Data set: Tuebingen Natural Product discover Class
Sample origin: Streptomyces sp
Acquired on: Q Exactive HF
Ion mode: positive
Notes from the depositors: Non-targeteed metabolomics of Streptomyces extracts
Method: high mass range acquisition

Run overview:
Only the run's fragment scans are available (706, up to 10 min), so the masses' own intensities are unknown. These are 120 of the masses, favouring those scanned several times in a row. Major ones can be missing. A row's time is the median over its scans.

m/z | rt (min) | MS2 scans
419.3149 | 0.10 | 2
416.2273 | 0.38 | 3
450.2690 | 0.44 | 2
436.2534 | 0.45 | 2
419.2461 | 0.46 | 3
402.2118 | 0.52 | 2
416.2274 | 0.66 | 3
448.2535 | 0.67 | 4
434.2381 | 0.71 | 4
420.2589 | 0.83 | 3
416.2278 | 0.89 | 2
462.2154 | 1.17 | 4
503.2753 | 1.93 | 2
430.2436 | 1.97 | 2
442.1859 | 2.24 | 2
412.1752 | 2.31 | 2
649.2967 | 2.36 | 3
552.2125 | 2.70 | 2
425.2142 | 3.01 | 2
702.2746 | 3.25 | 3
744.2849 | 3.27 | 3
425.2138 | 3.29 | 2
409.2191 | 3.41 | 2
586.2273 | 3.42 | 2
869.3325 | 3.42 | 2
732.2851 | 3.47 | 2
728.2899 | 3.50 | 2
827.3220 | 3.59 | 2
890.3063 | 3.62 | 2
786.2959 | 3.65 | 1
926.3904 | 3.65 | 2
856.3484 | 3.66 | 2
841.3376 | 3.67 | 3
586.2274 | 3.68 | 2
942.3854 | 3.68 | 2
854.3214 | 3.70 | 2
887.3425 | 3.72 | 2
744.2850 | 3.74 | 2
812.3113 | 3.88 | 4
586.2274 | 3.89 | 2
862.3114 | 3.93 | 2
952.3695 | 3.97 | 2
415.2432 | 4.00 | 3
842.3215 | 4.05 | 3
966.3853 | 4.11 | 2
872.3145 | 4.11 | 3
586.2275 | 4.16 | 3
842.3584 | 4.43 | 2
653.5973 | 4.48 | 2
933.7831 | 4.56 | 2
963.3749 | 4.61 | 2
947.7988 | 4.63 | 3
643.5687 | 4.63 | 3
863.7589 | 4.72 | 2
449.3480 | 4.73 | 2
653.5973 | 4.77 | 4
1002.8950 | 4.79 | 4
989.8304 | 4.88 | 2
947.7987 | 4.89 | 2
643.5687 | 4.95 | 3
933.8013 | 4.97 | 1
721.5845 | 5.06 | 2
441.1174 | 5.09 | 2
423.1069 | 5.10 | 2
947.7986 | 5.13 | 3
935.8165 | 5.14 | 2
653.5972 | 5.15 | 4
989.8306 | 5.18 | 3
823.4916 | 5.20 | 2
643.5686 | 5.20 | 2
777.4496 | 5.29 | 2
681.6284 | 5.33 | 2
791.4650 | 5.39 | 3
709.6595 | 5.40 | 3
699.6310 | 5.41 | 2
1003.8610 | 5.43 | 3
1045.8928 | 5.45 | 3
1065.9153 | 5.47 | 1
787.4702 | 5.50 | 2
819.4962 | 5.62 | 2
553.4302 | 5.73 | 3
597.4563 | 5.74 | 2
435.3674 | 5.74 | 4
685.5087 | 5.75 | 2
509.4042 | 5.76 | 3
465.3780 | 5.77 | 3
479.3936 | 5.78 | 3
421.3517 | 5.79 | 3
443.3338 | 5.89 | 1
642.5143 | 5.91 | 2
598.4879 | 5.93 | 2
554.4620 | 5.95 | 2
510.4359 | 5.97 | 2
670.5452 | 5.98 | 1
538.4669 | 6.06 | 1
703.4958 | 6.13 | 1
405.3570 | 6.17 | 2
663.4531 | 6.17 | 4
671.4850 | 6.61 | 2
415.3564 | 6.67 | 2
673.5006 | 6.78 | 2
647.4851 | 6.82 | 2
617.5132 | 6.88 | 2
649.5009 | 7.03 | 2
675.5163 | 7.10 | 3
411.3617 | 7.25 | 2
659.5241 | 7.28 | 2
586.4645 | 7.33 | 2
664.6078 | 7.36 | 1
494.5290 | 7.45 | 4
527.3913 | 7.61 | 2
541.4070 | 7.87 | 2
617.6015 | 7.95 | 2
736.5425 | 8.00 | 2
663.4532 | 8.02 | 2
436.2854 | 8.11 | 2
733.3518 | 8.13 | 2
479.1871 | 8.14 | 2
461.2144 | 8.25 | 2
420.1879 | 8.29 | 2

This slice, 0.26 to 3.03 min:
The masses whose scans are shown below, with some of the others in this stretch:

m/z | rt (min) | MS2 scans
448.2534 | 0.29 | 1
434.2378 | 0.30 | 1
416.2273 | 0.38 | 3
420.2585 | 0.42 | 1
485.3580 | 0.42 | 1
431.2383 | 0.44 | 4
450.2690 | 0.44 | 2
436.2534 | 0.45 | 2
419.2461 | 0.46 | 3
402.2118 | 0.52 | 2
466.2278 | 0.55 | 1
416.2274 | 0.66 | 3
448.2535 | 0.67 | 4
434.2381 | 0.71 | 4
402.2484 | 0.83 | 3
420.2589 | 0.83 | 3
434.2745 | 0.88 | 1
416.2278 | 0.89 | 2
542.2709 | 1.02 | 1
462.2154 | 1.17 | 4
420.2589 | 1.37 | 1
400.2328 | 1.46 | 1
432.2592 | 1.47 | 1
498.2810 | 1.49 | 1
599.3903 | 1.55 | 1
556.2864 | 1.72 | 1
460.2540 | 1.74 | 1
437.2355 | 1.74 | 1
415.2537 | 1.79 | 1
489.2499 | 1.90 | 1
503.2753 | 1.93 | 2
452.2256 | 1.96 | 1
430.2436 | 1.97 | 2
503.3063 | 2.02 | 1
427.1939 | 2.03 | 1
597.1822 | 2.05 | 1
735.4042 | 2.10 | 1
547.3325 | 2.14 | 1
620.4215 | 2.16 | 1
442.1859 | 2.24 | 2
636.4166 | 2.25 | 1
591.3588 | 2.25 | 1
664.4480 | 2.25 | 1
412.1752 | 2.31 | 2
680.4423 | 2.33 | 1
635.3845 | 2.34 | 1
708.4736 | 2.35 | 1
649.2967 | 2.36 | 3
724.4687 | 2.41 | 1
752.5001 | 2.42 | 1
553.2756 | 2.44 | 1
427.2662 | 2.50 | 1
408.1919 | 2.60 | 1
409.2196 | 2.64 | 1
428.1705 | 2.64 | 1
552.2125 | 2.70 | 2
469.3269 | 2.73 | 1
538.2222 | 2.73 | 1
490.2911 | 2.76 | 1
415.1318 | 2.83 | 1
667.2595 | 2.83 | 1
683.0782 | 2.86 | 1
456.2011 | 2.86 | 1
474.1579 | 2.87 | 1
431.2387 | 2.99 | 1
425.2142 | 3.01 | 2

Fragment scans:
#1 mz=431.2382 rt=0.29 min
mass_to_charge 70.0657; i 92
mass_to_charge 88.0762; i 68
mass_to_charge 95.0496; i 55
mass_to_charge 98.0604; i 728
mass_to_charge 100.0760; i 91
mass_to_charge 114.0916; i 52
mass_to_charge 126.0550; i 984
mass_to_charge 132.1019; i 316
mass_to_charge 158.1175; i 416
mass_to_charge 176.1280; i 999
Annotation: Tentative composition C20H35N2O8+. This ion alone may not settle the call.
Annotated peaks:
m/z 70.0657 C4H8N+
m/z 88.0762 C4H10NO+
m/z 95.0496 C6H7O+
m/z 98.0604 C5H8NO+
m/z 100.0760 C5H10NO+
m/z 114.0916 C6H12NO+
m/z 126.0550 C6H8NO2+
m/z 132.1019 C6H14NO2+
m/z 158.1175 C8H16NO2+
m/z 176.1280 C8H18NO3+

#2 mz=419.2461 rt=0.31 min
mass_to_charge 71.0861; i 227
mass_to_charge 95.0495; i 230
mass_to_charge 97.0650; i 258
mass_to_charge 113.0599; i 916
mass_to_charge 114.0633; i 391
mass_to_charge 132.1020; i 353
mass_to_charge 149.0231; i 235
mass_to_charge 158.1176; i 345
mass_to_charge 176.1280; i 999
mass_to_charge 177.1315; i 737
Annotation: Small ions: 158.1176 C8H16NO2+, 149.0231 C8H5O3+, 132.1020 C6H14NO2+, 113.0599 C6H9O2+, 97.0650 C6H9O+, 95.0495 C6H7O+.

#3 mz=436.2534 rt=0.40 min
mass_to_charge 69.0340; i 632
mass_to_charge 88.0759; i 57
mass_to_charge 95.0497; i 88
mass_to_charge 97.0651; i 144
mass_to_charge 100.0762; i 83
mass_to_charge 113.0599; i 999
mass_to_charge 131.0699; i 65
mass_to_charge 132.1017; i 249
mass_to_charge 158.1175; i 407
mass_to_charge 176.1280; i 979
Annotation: Tentatively CC1OC(OC2C(O)CC(OC3C(C)OC(O)CC3N(C)C)OC2C)CC(O)C1O or a related isomer (C20H37NO9, [M+H]+). Class: Organooxygen compounds.
Candidates for C20H37NO9 [M+H]+, with the chance of each:
CC1OC(OC2C(O)CC(OC3C(C)OC(O)CC3N(C)C)OC2C)CC(O)C1O, p=0.31
none of these, p=0.69
Annotated peaks:
m/z 69.0340 C4H5O+
m/z 88.0759 C4H10NO+
m/z 95.0497 C6H7O+
m/z 97.0651 C6H9O+
m/z 100.0762 C5H10NO+
m/z 113.0599 C6H9O2+
m/z 131.0699 C6H11O3+
m/z 132.1017 C6H14NO2+
m/z 158.1175 C8H16NO2+
m/z 176.1280 C8H18NO3+

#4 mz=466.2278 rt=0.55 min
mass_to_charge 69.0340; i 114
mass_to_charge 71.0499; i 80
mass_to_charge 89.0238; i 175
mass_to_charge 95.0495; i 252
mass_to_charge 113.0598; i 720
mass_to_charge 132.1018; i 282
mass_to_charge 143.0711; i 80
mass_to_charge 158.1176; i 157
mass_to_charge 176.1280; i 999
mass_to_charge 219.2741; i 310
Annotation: Small ions: 158.1176 C8H16NO2+, 132.1018 C6H14NO2+, 113.0598 C6H9O2+, 95.0495 C6H7O+, 89.0238 C3H5O3+, 69.0340 C4H5O+.

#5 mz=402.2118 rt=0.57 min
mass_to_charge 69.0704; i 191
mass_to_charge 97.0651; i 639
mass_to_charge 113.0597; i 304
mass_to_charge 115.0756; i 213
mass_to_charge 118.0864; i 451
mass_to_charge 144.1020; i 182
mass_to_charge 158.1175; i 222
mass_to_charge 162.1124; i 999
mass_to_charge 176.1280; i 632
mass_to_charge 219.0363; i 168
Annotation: Tentative composition C19H32NO8+.
Annotated peaks:
m/z 69.0704 C5H9+
m/z 97.0651 C6H9O+
m/z 113.0597 C6H9O2+
m/z 115.0756 C6H11O2+
m/z 118.0864 C5H12NO2+
m/z 144.1020 C7H14NO2+
m/z 158.1175 C8H16NO2+
m/z 162.1124 C7H16NO3+
m/z 176.1280 C8H18NO3+

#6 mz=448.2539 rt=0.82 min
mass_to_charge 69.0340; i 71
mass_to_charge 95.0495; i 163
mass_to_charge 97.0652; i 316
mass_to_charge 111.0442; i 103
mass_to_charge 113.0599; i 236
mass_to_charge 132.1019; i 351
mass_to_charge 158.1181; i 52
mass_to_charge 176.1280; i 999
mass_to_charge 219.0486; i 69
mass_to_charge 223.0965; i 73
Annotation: The ion is C21H38NO9+.
Annotated peaks:
m/z 69.0340 C4H5O+
m/z 95.0495 C6H7O+
m/z 97.0652 C6H9O+
m/z 111.0442 C6H7O2+
m/z 113.0599 C6H9O2+
m/z 132.1019 C6H14NO2+
m/z 158.1181 C8H16NO2+
m/z 176.1280 C8H18NO3+
m/z 223.0965 C12H15O4+

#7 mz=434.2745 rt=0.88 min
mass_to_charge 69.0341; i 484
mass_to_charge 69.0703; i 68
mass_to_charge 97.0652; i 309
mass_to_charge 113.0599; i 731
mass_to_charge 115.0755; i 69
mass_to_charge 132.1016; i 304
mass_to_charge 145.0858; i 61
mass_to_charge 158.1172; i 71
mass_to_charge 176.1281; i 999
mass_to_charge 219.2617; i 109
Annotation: C21H40NO8+; most likely C21H39NO8 as [M+H]+. No structure assigned. Class: Organooxygen compounds.
Annotated peaks:
m/z 69.0341 C4H5O+
m/z 69.0703 C5H9+
m/z 97.0652 C6H9O+
m/z 113.0599 C6H9O2+
m/z 115.0755 C6H11O2+
m/z 132.1016 C6H14NO2+
m/z 145.0858 C7H13O3+
m/z 158.1172 C8H16NO2+
m/z 176.1281 C8H18NO3+

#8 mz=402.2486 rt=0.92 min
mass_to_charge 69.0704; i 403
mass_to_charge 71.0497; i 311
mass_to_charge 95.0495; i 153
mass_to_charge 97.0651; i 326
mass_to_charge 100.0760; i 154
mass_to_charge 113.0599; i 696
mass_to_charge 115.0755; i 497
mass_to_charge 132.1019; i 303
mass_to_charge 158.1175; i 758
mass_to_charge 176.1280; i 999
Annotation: The ion is C20H36NO7+.
Annotated peaks:
m/z 69.0704 C5H9+
m/z 71.0497 C4H7O+
m/z 95.0495 C6H7O+
m/z 97.0651 C6H9O+
m/z 100.0760 C5H10NO+
m/z 113.0599 C6H9O2+
m/z 115.0755 C6H11O2+
m/z 132.1019 C6H14NO2+
m/z 158.1175 C8H16NO2+
m/z 176.1280 C8H18NO3+

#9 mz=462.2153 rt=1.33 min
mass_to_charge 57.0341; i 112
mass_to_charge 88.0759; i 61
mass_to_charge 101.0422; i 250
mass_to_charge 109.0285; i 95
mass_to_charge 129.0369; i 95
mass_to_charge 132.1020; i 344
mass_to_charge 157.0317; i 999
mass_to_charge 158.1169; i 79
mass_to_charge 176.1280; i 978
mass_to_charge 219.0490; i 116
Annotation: Tentative formulas, best first: C21H36NO8S+ 0.40. Small ions: 132.1020 C6H14NO2+, 109.0285 C6H5O2+, 88.0759 C4H10NO+.

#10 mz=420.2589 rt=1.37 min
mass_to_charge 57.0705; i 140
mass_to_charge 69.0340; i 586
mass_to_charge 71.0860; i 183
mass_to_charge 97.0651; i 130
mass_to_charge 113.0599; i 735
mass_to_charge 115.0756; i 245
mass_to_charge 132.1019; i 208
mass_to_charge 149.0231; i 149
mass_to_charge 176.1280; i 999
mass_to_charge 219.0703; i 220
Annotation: The ion is C20H38NO8+.
Annotated peaks:
m/z 57.0705 C4H9+
m/z 69.0340 C4H5O+
m/z 71.0860 C5H11+
m/z 97.0651 C6H9O+
m/z 113.0599 C6H9O2+
m/z 115.0756 C6H11O2+
m/z 132.1019 C6H14NO2+
m/z 149.0231 C8H5O3+
m/z 176.1280 C8H18NO3+

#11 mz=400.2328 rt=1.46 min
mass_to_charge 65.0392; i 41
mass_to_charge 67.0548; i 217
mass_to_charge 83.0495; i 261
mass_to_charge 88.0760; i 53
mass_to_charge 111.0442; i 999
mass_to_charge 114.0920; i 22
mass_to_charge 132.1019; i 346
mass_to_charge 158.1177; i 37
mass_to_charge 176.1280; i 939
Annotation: Tentative composition C20H34NO7+.
Annotated peaks:
m/z 65.0392 C5H5+
m/z 67.0548 C5H7+
m/z 83.0495 C5H7O+
m/z 88.0760 C4H10NO+
m/z 111.0442 C6H7O2+
m/z 132.1019 C6H14NO2+
m/z 176.1280 C8H18NO3+

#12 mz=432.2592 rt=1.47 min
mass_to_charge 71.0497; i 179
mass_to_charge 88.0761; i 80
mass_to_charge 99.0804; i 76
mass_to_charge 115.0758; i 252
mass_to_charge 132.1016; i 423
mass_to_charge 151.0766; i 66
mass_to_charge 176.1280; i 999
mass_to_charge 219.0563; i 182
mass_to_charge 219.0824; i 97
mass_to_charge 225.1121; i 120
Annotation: Tentative formulas, best first: C21H38NO8+ 0.80. If C21H38NO8+: fragment formulas: 225.1121 C12H17O4+, 176.1280 C8H18NO3+, 151.0766 C9H11O2+, 115.0758 C6H11O2+, 99.0804 C6H11O+, 71.0497 C4H7O+.

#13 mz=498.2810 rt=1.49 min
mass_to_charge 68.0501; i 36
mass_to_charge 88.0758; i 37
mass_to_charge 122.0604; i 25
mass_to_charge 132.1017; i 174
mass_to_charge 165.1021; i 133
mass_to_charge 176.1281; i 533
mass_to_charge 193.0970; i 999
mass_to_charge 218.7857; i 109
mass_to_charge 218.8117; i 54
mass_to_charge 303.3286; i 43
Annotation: Tentative formulas, best first: C24H40N3O8+ 0.12. Small ions: 165.1021 C9H13N2O+, 132.1017 C6H14NO2+.

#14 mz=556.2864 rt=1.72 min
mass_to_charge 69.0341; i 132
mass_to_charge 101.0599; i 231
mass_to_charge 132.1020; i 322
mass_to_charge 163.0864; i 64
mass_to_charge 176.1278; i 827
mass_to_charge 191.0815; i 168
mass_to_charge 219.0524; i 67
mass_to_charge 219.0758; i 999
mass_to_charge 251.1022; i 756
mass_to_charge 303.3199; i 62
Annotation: Small ions: 163.0864 C9H11N2O+, 132.1020 C6H14NO2+, 101.0599 C5H9O2+.

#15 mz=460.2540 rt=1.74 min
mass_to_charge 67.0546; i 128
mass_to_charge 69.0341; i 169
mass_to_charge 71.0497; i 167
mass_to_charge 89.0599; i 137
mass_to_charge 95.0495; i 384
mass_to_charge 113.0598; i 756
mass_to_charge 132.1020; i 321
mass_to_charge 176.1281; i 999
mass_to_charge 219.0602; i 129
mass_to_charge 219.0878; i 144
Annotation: Small ions: 132.1020 C6H14NO2+, 113.0598 C6H9O2+, 95.0495 C6H7O+, 89.0599 C4H9O2+, 71.0497 C4H7O+, 69.0341 C4H5O+, 67.0546 C5H7+.

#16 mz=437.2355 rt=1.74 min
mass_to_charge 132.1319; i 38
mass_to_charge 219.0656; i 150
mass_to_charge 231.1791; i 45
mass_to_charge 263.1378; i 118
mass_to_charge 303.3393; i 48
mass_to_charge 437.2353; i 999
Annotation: The ion is C18H38NaO10+. This ion alone may not settle the call.

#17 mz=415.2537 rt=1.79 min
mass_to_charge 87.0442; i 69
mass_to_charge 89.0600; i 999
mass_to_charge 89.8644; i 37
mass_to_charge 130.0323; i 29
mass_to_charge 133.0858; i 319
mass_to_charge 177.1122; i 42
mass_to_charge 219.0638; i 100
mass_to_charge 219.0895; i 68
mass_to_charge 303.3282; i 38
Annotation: Likely Nonaethylene glycol, OCCOCCOCCOCCOCCOCCOCCOCCOCCO (C18H38O10, [M+H]+). Class: Organooxygen compounds.
Candidates for C18H38O10 [M+H]+, with the chance of each:
Nonaethylene glycol, OCCOCCOCCOCCOCCOCCOCCOCCOCCO, p=0.90
none of these, p=0.10
Annotated peaks:
m/z 87.0442 C4H7O2+
m/z 89.0600 C4H9O2+ from *CCOCCO
m/z 133.0858 C6H13O3+ from *CCOCCOCCO
m/z 177.1122 C8H17O4+ from *CCOCCOCCOCCO

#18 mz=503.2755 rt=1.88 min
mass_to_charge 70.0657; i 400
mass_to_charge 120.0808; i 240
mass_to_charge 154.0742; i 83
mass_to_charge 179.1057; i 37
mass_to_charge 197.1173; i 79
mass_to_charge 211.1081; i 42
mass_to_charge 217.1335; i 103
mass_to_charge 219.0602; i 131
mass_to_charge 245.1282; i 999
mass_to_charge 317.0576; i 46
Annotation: Small ions: 120.0808 C8H10N+, 70.0657 C4H8N+.

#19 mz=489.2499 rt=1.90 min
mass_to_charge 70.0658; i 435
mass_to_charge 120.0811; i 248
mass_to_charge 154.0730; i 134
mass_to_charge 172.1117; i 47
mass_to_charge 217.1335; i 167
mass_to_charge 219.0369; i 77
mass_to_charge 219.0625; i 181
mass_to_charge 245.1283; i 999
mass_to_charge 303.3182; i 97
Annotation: The ion is C28H33N4O4+. Class: Carboxylic acids and derivatives.
Annotated peaks:
m/z 70.0658 C4H8N+
m/z 120.0811 C8H10N+
m/z 154.0730 C7H10N2O2+•
m/z 172.1117 C12H14N+
m/z 217.1335 C13H17N2O+
m/z 245.1283 C14H17N2O2+

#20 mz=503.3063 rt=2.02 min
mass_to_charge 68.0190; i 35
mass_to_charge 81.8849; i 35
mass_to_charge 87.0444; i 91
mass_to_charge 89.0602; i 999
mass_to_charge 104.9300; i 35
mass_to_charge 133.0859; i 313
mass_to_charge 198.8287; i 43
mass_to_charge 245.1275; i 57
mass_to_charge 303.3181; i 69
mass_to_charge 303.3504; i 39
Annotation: Likely undecaethylene glycol, OCCOCCOCCOCCOCCOCCOCCOCCOCCOCCOCCO (C22H46O12, [M+H]+). Class: Organooxygen compounds.
Candidates for C22H46O12 [M+H]+, with the chance of each:
undecaethylene glycol, OCCOCCOCCOCCOCCOCCOCCOCCOCCOCCOCCO, p=0.85
none of these, p=0.15
Annotated peaks:
m/z 87.0444 C4H7O2+
m/z 89.0602 C4H9O2+ from *CCOCCO
m/z 133.0859 C6H13O3+ from *CCOCCOCCO

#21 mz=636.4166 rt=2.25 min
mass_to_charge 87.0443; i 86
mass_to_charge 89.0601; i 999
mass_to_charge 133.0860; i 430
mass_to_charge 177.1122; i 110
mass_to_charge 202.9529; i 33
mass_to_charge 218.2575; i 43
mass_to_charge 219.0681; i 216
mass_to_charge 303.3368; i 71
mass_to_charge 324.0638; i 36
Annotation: The ion is C28H62NO14+. Class: Organooxygen compounds.
Annotated peaks:
m/z 87.0443 C4H7O2+
m/z 89.0601 C4H9O2+
m/z 133.0860 C6H13O3+
m/z 177.1122 C8H17O4+
m/z 219.0681 C15H9NO+•

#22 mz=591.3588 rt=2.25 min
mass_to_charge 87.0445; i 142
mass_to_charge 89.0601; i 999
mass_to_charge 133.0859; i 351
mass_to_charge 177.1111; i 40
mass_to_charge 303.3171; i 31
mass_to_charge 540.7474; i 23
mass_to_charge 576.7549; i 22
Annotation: HO-PEG13-OH, OCCOCCOCCOCCOCCOCCOCCOCCOCCOCCOCCOCCOCCO; C26H54O14, [M+H]+. No standard was run. Class: Organooxygen compounds.
Candidates for C26H54O14 [M+H]+, with the chance of each:
HO-PEG13-OH, OCCOCCOCCOCCOCCOCCOCCOCCOCCOCCOCCOCCOCCO, p=0.96
none of these, p=0.04
Annotated peaks:
m/z 87.0445 C4H7O2+
m/z 89.0601 C4H9O2+ from *CCOCCO
m/z 133.0859 C6H13O3+ from *CCOCCOCCO

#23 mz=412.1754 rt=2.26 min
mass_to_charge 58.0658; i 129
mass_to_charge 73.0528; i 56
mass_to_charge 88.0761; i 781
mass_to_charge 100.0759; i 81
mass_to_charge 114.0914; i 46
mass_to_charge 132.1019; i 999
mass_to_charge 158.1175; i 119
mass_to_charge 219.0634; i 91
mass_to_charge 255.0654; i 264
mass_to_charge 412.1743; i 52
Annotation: C23H26NO6+; most likely C23H25NO6 as [M+H]+. No structure assigned.
Annotated peaks:
m/z 58.0658 C3H8N+
m/z 88.0761 C4H10NO+
m/z 100.0759 C5H10NO+
m/z 114.0914 C6H12NO+
m/z 132.1019 C6H14NO2+
m/z 158.1175 C8H16NO2+
m/z 255.0654 C15H11O4+
m/z 412.1743 C23H26NO6+ precursor

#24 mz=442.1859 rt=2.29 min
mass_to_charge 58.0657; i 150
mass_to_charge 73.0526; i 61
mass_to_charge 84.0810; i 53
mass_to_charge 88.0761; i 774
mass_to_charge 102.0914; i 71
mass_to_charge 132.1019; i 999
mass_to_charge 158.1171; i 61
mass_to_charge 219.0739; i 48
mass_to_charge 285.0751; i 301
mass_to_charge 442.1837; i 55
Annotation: C24H28NO7+; most likely C24H27NO7 as [M+H]+. No structure assigned.
Annotated peaks:
m/z 58.0657 C3H8N+
m/z 84.0810 C5H10N+
m/z 88.0761 C4H10NO+
m/z 102.0914 C5H12NO+
m/z 132.1019 C6H14NO2+
m/z 158.1171 C8H16NO2+
m/z 442.1837 C24H28NO7+ precursor

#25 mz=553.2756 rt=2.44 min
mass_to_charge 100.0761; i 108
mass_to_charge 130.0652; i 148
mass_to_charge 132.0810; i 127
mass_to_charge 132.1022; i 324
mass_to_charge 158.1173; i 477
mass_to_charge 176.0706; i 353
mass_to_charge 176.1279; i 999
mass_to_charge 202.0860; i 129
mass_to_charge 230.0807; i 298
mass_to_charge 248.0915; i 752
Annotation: Small ions: 132.1022 C6H14NO2+, 132.0810 C9H10N+, 130.0652 C9H8N+, 100.0761 C5H10NO+.

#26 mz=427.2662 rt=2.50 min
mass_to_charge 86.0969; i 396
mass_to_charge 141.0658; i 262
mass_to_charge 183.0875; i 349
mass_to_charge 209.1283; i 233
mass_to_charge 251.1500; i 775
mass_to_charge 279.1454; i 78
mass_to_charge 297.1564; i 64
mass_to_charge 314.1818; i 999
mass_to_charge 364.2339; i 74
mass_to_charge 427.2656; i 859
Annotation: Tentative formulas, best first: C19H35N6O5+ 0.48. Small ions: 141.0658 C6H9N2O2+, 86.0969 C5H12N+.

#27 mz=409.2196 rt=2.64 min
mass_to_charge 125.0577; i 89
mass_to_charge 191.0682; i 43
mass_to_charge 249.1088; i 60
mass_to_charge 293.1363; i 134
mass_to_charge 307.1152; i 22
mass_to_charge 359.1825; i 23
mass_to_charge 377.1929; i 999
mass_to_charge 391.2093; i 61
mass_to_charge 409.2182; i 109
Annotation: C20H34NaO7+; most likely C20H34O7 as [M+Na]+. No structure assigned.
Annotated peaks:
m/z 125.0577 C5H10NaO2+
m/z 191.0682 C9H12NaO3+
m/z 293.1363 C14H22NaO5+
m/z 377.1929 C19H30NaO6+ (loss of CH4O)
m/z 391.2093 C20H32NaO6+ (loss of H2O)
m/z 409.2182 C20H34NaO7+ precursor

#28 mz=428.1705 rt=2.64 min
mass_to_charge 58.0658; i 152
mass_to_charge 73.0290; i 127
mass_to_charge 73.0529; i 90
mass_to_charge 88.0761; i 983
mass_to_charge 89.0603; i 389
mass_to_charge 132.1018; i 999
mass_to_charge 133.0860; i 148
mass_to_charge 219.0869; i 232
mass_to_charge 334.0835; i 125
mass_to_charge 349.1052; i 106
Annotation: Tentative formulas, best first: C23H26NO7+ 0.66. The first would be C23H25NO7 as [M+H]+. If C23H26NO7+: fragments: 219.0869 C9H15O6+, 133.0860 C6H13O3+, 132.1018 C6H14NO2+, 89.0603 C4H9O2+, 88.0761 C4H10NO+, 73.0290 C3H5O2+, 58.0658 C3H8N+.

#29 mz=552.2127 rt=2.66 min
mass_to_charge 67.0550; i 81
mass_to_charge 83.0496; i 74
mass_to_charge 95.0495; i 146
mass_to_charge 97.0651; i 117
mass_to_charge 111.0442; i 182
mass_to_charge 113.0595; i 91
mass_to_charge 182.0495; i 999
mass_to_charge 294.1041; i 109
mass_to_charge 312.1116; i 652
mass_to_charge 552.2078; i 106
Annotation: Small ions: 113.0595 C6H9O2+, 111.0442 C6H7O2+, 97.0651 C6H9O+, 95.0495 C6H7O+, 83.0496 C5H7O+.

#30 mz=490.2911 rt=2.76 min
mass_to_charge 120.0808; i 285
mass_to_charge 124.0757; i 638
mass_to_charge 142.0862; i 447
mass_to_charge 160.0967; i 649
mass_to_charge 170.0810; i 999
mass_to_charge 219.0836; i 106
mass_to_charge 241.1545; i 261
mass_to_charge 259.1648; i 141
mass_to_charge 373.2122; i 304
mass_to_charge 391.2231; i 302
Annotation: C26H40N3O6+; most likely C26H39N3O6 as [M+H]+. No structure assigned. Class: Peptidomimetics.
Candidates for C26H39N3O6 [M+H]+, with the chance of each:
CC(C)CC(=O)NC(Cc1ccccc1)C(=O)OC(CC(=O)O)C1CCCN1C(=O)C(N)C(C)C, p=0.31
CCC(C)C(=O)NC(Cc1ccccc1)C(=O)OC(CC(=O)O)C1CCCN1C(=O)C(N)C(C)C (in silico), p=0.09
none of these, p=0.60
Annotated peaks:
m/z 120.0808 C8H10N+
m/z 124.0757 C7H10NO+
m/z 142.0862 C7H12NO2+
m/z 160.0967 C7H14NO3+
m/z 170.0810 C8H12NO3+
m/z 241.1545 C12H21N2O3+
m/z 259.1648 C12H23N2O4+
m/z 373.2122 C21H29N2O4+
m/z 391.2231 C21H31N2O5+ (loss of C5H9NO)

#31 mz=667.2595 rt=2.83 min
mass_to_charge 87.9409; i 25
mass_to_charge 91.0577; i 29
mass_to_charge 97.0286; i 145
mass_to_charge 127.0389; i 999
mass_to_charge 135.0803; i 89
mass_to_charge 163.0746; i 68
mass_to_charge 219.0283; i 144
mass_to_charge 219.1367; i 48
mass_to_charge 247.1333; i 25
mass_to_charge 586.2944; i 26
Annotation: Small ions: 135.0803 C9H11O+, 127.0389 C6H7O3+, 97.0286 C5H5O2+.

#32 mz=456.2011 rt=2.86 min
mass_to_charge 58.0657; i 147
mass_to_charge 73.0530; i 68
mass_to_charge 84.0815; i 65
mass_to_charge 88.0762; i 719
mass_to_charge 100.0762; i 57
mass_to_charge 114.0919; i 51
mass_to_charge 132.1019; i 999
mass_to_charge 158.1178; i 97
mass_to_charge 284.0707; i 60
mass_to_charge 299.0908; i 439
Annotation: C25H30NO7+; most likely C25H29NO7 as [M+H]+. No structure assigned.
Annotated peaks:
m/z 58.0657 C3H8N+
m/z 84.0815 C5H10N+
m/z 88.0762 C4H10NO+
m/z 100.0762 C5H10NO+
m/z 114.0919 C6H12NO+
m/z 132.1019 C6H14NO2+
m/z 158.1178 C8H16NO2+

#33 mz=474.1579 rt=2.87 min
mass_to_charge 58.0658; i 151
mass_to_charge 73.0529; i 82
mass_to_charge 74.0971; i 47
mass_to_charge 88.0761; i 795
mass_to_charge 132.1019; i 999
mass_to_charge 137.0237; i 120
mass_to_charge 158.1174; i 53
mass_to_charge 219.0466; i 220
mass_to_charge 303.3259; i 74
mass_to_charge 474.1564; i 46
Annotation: Small ions: 158.1174 C8H16NO2+, 132.1019 C6H14NO2+, 88.0761 C4H10NO+.

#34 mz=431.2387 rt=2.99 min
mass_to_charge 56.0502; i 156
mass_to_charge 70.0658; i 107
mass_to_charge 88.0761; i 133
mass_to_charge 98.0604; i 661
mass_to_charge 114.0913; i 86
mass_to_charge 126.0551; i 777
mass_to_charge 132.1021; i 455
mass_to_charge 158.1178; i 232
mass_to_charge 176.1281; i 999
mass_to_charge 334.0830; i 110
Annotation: Tentative formulas, best first: C20H35N2O8+ 0.59. If C20H35N2O8+: assigned product ions: 176.1281 C8H18NO3+, 158.1178 C8H16NO2+, 132.1021 C6H14NO2+, 126.0551 C6H8NO2+, 114.0913 C6H12NO+, 98.0604 C5H8NO+, 88.0761 C4H10NO+, 70.0658 C4H8N+, 56.0502 C3H6N+.

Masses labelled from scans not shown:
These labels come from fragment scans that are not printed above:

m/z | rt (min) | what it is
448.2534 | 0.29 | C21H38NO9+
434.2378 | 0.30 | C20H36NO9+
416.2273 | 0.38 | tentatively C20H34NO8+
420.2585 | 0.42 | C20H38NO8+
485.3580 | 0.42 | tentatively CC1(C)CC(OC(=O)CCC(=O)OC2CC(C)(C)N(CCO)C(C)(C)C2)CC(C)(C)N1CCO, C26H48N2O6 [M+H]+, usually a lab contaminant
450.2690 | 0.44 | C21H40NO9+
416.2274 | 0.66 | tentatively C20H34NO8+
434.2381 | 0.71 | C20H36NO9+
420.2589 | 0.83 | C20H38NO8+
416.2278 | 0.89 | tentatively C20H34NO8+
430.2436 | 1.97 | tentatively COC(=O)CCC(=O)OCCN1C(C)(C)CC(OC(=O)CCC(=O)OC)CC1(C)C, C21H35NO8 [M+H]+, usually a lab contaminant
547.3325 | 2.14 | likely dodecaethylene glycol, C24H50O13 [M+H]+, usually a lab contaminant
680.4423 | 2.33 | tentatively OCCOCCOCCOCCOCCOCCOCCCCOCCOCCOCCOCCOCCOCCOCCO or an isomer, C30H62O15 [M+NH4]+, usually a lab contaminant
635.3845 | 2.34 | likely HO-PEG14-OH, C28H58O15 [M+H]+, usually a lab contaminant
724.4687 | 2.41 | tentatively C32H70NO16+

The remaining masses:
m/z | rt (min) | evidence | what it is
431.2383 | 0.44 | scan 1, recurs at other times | tentatively C20H35N2O8+ (perhaps background, or a peak's tail)
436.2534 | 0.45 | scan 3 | tentatively CC1OC(OC2C(O)CC(OC3C(C)OC(O)CC3N(C)C)OC2C)CC(O)C1O or an isomer, C20H37NO9 [M+H]+
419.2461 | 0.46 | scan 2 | unlabelled
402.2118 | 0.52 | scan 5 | tentatively C19H32NO8+
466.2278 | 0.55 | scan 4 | unlabelled
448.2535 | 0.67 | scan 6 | C21H38NO9+
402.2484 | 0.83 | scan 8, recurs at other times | C20H36NO7+ (perhaps background, or a peak's tail)
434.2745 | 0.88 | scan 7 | probably C21H39NO8 [M+H]+
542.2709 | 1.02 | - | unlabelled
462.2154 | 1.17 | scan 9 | unlabelled
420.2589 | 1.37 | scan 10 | C20H38NO8+
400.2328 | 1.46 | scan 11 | tentatively C20H34NO7+
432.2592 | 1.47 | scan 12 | unlabelled
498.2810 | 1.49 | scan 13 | unlabelled
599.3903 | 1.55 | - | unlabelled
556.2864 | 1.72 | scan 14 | unlabelled
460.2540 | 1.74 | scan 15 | unlabelled
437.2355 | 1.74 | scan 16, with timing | probably [M+Na]+ of the molecule that gives 415.2537 (likely Nonaethylene glycol), usually a lab contaminant
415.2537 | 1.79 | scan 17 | likely Nonaethylene glycol, C18H38O10 [M+H]+, usually a lab contaminant
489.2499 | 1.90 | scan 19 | C28H33N4O4+
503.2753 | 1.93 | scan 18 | unlabelled
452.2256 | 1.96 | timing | probably [M+Na]+ of the molecule that gives 430.2436 (C21H35NO8), usually a lab contaminant
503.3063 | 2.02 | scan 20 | likely undecaethylene glycol, C22H46O12 [M+H]+, usually a lab contaminant
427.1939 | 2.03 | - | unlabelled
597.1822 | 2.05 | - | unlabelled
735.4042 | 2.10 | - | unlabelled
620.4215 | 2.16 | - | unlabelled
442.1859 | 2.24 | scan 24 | probably C24H27NO7 [M+H]+
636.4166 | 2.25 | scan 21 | C28H62NO14+
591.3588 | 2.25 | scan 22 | HO-PEG13-OH, C26H54O14 [M+H]+, usually a lab contaminant
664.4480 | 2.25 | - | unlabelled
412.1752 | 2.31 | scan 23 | probably C23H25NO6 [M+H]+
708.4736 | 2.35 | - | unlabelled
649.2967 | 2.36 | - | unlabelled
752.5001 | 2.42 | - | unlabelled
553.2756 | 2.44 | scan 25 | unlabelled
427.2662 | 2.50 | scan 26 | unlabelled
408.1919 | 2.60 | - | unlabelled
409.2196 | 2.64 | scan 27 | probably C20H34O7 [M+Na]+
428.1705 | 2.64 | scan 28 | unlabelled
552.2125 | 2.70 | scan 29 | unlabelled
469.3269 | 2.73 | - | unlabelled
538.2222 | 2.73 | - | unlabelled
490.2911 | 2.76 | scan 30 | probably C26H39N3O6 [M+H]+
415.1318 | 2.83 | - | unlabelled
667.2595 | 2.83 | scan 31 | unlabelled
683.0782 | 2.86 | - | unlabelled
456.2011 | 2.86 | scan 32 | probably C25H29NO7 [M+H]+
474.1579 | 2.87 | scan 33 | unlabelled
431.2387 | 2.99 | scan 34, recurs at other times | unlabelled (perhaps background, or a peak's tail)
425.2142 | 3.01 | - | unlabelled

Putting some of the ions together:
- At 1.79 min, 2 masses probably come from one molecule, likely Nonaethylene glycol (C18H38O10), usually a lab contaminant: 415.2537 [M+H]+ and 437.2355 [M+Na]+.
- At 1.97 min, 2 masses probably come from one molecule, tentatively COC(=O)CCC(=O)OCCN1C(C)(C)CC(OC(=O)CCC(=O)OC)CC1(C)C (C21H35NO8), usually a lab contaminant: 430.2436 [M+H]+ and 452.2256 [M+Na]+.